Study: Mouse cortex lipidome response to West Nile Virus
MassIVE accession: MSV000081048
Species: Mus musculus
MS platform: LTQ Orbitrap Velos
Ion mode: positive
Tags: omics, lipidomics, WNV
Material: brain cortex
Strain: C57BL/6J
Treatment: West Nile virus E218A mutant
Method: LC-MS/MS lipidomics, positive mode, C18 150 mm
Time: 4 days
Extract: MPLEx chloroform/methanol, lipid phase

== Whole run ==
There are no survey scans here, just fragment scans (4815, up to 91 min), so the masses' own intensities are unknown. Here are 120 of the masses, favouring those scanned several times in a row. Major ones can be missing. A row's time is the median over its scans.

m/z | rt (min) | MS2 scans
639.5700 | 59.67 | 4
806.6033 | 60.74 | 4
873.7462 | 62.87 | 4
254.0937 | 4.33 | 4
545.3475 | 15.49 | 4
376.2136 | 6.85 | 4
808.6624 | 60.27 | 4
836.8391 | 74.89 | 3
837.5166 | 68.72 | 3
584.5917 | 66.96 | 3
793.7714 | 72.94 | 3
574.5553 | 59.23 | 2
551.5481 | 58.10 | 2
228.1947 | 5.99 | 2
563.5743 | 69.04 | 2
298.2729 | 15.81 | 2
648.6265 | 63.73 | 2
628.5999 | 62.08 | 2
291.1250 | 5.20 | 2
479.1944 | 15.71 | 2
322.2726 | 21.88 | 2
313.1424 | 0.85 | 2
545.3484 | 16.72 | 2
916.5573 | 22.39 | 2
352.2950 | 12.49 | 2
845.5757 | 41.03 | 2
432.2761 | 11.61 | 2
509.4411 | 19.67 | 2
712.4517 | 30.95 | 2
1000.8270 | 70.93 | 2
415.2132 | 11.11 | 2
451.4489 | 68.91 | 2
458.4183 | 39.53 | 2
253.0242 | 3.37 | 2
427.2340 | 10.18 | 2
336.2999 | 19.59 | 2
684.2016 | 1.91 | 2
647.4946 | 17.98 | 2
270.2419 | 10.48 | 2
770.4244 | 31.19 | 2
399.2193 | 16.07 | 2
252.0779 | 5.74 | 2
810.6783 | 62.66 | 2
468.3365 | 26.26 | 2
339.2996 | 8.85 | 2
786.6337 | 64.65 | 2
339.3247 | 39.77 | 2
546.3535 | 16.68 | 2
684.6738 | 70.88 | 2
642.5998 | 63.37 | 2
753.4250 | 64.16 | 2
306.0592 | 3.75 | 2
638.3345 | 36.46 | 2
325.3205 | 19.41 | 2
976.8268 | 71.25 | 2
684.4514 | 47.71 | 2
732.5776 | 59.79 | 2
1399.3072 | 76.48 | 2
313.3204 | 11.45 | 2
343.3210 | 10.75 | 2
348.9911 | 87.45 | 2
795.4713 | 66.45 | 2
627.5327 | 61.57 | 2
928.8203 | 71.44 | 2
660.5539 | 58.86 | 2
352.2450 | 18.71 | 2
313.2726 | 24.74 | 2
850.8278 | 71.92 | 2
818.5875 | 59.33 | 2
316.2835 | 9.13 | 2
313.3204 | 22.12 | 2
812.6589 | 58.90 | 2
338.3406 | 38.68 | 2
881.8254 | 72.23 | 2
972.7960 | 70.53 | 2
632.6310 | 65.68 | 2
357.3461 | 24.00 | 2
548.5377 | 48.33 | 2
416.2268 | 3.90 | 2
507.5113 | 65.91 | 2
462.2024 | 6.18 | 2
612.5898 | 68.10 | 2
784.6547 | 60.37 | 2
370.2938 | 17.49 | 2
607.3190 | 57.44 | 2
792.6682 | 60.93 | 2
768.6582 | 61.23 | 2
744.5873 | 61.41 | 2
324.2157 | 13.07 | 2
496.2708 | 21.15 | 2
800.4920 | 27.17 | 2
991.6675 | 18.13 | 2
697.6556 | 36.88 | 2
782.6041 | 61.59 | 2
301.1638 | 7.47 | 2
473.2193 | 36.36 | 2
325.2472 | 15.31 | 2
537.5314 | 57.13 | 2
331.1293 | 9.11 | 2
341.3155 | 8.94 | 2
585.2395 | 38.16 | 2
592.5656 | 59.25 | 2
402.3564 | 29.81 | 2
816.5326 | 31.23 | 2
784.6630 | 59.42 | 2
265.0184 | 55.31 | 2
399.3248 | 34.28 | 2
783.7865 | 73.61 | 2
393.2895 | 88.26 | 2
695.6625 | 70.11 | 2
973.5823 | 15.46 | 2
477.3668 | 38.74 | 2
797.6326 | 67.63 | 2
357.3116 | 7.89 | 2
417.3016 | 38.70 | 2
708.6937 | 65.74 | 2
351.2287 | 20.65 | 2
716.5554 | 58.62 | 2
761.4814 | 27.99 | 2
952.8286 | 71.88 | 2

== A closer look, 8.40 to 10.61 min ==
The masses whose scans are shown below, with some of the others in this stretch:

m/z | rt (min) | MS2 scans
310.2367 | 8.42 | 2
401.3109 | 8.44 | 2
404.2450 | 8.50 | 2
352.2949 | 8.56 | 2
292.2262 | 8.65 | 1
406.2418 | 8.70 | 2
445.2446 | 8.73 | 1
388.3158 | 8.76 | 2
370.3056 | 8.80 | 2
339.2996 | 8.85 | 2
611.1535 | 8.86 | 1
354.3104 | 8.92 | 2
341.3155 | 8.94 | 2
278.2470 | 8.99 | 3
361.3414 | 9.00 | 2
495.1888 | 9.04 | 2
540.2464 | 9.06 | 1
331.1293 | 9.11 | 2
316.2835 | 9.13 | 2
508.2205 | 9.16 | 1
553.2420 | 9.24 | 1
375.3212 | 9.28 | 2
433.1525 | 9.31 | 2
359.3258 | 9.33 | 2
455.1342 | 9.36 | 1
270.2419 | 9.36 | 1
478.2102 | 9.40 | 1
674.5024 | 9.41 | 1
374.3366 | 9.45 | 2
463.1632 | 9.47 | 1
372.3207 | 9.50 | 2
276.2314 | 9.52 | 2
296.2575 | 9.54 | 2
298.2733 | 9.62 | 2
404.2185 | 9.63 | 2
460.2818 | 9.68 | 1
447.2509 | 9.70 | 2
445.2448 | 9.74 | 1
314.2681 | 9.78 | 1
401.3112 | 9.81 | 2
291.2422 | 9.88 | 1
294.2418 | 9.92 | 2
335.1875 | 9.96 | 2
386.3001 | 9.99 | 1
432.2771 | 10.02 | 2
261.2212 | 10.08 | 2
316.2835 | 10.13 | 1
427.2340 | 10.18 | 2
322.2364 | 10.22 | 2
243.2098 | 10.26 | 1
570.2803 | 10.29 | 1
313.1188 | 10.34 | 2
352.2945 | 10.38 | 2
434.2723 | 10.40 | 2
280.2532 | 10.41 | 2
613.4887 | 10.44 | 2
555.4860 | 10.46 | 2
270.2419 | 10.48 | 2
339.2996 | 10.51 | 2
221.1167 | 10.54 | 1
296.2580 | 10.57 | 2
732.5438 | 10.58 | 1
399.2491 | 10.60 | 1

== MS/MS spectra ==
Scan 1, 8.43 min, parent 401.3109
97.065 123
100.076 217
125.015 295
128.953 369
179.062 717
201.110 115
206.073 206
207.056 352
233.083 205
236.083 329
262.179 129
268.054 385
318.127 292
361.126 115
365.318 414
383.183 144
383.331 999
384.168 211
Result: Small ions: 100.076 C5H10NO+, 97.065 C6H9O+. No confident formula. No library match.

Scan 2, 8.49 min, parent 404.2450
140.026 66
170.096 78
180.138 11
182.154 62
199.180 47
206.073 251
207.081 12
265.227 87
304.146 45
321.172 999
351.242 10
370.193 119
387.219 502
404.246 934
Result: Mass differences fit NH3 to 387.219. Formula candidates: C23H35ClN3O+ 0.68. Top candidate: [M+H]+ of C23H34ClN3O. Assuming C23H35ClN3O+: assigned product ions: 387.219 C23H32ClN2O+, 321.172 C18H26ClN2O+, 304.146 C18H23ClNO+, 265.227 C16H29N2O+, 206.073 C12H13ClN+, 199.180 C11H23N2O+, 182.154 C11H20NO+, 170.096 C12H12N+, 140.026 C7H7ClN+. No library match.

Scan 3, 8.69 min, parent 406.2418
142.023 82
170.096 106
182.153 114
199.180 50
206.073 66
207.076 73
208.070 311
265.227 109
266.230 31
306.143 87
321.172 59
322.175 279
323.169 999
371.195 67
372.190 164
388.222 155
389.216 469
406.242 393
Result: Mass differences fit NH3 to 389.216. Small ions: 170.096 C12H12N+. No confident formula. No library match.

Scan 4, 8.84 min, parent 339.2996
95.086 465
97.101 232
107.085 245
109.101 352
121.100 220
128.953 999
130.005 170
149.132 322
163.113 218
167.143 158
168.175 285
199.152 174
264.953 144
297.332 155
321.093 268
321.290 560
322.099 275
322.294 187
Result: Tentative composition C20H39N2O2+.

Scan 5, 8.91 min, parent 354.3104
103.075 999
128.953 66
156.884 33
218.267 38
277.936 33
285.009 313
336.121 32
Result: Reads as siloxane background ion. This scan alone may not settle the call. (p = 0.93)

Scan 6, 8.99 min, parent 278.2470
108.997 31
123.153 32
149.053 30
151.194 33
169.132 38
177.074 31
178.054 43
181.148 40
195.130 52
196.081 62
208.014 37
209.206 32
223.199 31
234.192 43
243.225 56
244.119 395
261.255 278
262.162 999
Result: Composition C18H32NO+; not identified further. This scan alone may not settle the call. Much of the strong signal is not assigned to this ion.

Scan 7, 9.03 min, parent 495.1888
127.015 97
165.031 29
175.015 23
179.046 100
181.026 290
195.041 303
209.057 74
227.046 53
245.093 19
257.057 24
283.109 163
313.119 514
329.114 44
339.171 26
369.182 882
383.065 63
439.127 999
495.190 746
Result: Mass differences fit C4H8 to 439.127. Formula candidates: C21H37O9P2+ 0.78. Top candidate: [M+H]+ of C21H36O9P2. Assuming C21H37O9P2+: assigned product ions: 439.127 C17H29O9P2+, 383.065 C13H21O9P2+, 369.182 C19H30O5P+, 329.114 C15H22O6P+, 313.119 C15H22O5P+, 283.109 C14H20O4P+, 227.046 C10H12O4P+, 209.057 C7H14O5P+, 195.041 C6H12O5P+, 181.026 C5H10O5P+, 179.046 C6H12O4P+, 127.015 C2H8O4P+. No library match.

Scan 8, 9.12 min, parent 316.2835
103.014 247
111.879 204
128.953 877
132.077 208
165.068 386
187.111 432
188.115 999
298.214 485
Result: Tentative composition C18H38NO3+.

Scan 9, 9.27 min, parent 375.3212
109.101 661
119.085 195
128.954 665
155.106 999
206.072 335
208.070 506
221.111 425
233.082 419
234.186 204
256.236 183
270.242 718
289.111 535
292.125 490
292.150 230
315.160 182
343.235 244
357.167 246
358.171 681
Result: Small ions: 119.085 C9H11+, 109.101 C8H13+. No confident formula. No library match.

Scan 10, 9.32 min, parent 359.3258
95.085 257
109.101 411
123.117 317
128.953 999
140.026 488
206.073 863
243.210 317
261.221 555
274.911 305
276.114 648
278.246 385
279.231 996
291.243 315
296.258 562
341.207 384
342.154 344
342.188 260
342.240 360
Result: Tentative composition C20H43N2O3+. This scan alone may not settle the call. Much of the strong signal is not assigned to this ion.

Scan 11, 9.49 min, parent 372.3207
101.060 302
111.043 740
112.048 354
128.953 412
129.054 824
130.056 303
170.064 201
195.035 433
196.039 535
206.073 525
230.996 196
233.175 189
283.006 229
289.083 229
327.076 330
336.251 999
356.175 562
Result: Small ions: 129.054 C6H9O3+, 101.060 C5H9O2+. No confident formula. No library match.

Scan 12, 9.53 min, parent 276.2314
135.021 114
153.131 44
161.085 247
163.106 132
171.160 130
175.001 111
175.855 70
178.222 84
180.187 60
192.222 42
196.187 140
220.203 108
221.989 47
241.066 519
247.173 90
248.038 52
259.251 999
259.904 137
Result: Composition C18H30NO+; not identified further. This scan alone may not settle the call. Much of the strong signal is not assigned to this ion.

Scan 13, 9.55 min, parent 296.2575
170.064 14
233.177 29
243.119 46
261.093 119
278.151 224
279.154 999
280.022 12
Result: Tentative composition C18H34NO2+. Another ion of the same compound would help confirm this. Much of the strong signal is not assigned to this ion.

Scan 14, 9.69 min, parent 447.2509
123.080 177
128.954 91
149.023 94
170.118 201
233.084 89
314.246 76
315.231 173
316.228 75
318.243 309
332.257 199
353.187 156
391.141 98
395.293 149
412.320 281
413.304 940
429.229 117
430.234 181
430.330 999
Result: Small ions: 170.118 C9H16NO2+, 123.080 C8H11O+. No confident formula. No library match.

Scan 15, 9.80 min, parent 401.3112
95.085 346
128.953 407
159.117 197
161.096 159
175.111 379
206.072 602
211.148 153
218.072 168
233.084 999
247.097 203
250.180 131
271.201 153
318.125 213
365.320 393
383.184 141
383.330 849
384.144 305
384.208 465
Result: Small ions: 159.117 C12H15+, 95.085 C7H11+. No confident formula. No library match.

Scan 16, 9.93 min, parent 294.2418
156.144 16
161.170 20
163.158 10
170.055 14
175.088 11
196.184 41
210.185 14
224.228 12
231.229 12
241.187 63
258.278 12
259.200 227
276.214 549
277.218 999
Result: Tentative composition C18H32NO2+.

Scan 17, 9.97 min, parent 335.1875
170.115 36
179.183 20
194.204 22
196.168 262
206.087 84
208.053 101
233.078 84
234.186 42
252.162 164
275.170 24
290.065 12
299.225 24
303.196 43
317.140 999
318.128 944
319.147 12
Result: Composition C19H28ClN2O+; not identified further. This scan alone may not settle the call. Much of the strong signal is not assigned to this ion.

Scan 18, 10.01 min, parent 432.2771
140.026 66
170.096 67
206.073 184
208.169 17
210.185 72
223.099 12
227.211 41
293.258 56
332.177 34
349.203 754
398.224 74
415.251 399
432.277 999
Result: Mass differences fit NH3 to 415.251. Small ions: 170.096 C12H12N+. Formula candidates: C25H39ClN3O+ 0.14. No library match.

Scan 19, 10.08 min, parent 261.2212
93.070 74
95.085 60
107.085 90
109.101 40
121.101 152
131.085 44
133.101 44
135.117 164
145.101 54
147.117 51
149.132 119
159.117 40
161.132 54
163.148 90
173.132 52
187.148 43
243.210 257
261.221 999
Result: Tentatively the lipid FA 18:3 (C18H30O2, [M+H-H2O]+). (p = 0.53).
Assigned peaks:
  93.070 C7H9+
  95.085 C7H11+
  107.085 C8H11+
  109.101 C8H13+
  121.101 C9H13+
  131.085 C10H11+
  133.101 C10H13+
  135.117 C10H15+
  145.101 C11H13+
  147.117 C11H15+
  149.132 C11H17+
  159.117 C12H15+
  161.132 C12H17+
  163.148 C12H19+
  173.132 C13H17+
  187.148 C14H19+
  243.210 C18H27+
  261.221 C18H29O+ (precursor)

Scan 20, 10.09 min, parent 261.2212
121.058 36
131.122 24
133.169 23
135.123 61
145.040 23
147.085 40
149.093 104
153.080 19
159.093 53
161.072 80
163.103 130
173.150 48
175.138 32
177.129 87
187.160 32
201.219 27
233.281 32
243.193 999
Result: Composition C18H29O+; not identified further. This scan alone may not settle the call. Much of the strong signal is not assigned to this ion.

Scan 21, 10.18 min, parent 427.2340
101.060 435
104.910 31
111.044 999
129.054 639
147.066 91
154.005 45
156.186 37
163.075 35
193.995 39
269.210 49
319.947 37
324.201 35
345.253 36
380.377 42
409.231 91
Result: Small ions: 111.044 C6H7O2+, 101.060 C5H9O2+. Formula candidates: C21H36N2O5P+ 0.08. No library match.

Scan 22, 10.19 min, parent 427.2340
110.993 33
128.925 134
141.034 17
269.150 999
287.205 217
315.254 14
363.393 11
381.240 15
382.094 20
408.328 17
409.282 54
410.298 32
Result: Formula candidates: C19H41O6P2+ 0.12. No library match.

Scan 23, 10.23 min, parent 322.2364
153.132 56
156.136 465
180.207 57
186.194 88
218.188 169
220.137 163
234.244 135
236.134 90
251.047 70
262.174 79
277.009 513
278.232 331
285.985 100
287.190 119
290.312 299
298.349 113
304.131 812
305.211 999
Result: Composition C19H32NO3+; not identified further. Much of the strong signal is not assigned to this ion.

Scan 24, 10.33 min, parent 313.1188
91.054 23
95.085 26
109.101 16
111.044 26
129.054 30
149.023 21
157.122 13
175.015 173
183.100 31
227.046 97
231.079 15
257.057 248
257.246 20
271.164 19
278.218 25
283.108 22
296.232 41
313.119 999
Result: Mass differences fit C4H8 to 257.057. Small ions: 129.054 C6H9O3+, 109.101 C8H13+, 95.085 C7H11+, 91.054 C7H7+. Formula candidates: C15H22O5P+ 0.46. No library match.

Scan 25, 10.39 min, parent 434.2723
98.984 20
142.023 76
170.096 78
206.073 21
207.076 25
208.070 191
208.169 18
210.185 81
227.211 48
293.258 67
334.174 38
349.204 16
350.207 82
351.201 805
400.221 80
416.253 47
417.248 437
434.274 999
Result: Mass differences fit NH3 to 417.248. Small ions: 170.096 C12H12N+. No confident formula. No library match.

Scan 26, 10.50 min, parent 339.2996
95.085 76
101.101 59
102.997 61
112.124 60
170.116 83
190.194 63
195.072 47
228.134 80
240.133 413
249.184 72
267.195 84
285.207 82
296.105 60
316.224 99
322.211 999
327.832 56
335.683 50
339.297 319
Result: Tentative composition C20H39N2O2+. Another ion of the same compound would help confirm this.

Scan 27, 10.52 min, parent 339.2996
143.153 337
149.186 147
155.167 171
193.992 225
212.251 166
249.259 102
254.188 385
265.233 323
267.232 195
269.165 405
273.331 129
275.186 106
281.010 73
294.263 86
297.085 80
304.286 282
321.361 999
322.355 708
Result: Tentative composition C20H39N2O2+. This scan alone may not settle the call. Much of the strong signal is not assigned to this ion.

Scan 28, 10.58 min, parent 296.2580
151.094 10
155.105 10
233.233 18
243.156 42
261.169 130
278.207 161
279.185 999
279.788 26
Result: Tentative composition C18H34NO2+. Another ion of the same compound would help confirm this. Much of the strong signal is not assigned to this ion.

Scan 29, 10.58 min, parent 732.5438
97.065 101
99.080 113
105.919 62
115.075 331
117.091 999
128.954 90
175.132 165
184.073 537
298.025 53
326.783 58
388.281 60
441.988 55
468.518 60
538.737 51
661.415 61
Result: Small ions: 117.091 C6H13O2+, 115.075 C6H11O2+, 97.065 C6H9O+. No confident formula. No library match.

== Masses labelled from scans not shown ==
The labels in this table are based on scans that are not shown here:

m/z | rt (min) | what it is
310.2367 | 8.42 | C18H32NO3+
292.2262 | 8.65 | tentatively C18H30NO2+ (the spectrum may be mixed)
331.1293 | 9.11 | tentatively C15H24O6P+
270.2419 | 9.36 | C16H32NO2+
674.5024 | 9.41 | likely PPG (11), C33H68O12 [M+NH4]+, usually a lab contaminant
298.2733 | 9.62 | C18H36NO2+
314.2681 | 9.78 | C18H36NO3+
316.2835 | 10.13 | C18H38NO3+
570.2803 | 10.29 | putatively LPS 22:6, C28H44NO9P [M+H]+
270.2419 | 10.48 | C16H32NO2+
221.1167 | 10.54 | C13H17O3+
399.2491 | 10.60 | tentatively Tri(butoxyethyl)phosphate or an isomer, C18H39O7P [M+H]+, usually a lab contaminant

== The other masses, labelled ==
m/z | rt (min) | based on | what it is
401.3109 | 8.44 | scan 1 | unknown
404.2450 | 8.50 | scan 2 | unknown
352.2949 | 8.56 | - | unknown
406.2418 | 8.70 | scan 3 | unknown
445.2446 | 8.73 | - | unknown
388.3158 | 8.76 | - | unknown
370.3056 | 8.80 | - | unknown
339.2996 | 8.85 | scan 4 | tentatively C20H39N2O2+
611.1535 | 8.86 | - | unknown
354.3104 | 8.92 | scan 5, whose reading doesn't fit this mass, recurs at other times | unknown (perhaps background, or a peak's tail)
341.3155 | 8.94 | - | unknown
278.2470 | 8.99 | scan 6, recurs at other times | probably C18H32NO+ (the spectrum may be mixed) (perhaps background, or a peak's tail)
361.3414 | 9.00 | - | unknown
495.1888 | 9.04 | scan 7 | unknown
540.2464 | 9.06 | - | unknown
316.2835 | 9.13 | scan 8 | tentatively C18H38NO3+
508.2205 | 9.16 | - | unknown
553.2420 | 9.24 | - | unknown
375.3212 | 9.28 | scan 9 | unknown
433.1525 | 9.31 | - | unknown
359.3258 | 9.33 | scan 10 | tentatively C20H43N2O3+ (the spectrum may be mixed)
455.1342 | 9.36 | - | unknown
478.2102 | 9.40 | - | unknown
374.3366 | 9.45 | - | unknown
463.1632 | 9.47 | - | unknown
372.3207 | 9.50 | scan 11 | unknown
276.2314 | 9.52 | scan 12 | probably C18H30NO+ (the spectrum may be mixed)
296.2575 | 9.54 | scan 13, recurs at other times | tentatively C18H34NO2+ (the spectrum may be mixed) (perhaps background, or a peak's tail)
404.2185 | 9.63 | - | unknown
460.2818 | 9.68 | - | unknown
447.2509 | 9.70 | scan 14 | unknown
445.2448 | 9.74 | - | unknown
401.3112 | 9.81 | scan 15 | unknown
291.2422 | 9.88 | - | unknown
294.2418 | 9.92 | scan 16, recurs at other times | tentatively C18H32NO2+ (perhaps background, or a peak's tail)
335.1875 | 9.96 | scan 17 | probably C19H28ClN2O+ (the spectrum may be mixed)
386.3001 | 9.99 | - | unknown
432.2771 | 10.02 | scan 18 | unknown
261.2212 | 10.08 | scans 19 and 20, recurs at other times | tentatively FA 18:3, C18H30O2 [M+H-H2O]+ (perhaps background, or a peak's tail)
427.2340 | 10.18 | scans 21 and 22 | unknown
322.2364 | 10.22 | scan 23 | probably C19H32NO3+ (the spectrum may be mixed)
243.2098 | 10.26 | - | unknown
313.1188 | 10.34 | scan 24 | unknown
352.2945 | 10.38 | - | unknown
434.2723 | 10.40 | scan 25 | unknown
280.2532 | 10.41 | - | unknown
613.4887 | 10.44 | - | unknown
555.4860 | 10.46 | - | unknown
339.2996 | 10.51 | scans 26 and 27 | tentatively C20H39N2O2+
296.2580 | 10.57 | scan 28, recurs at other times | tentatively C18H34NO2+ (the spectrum may be mixed) (perhaps background, or a peak's tail)
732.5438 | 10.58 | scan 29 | unknown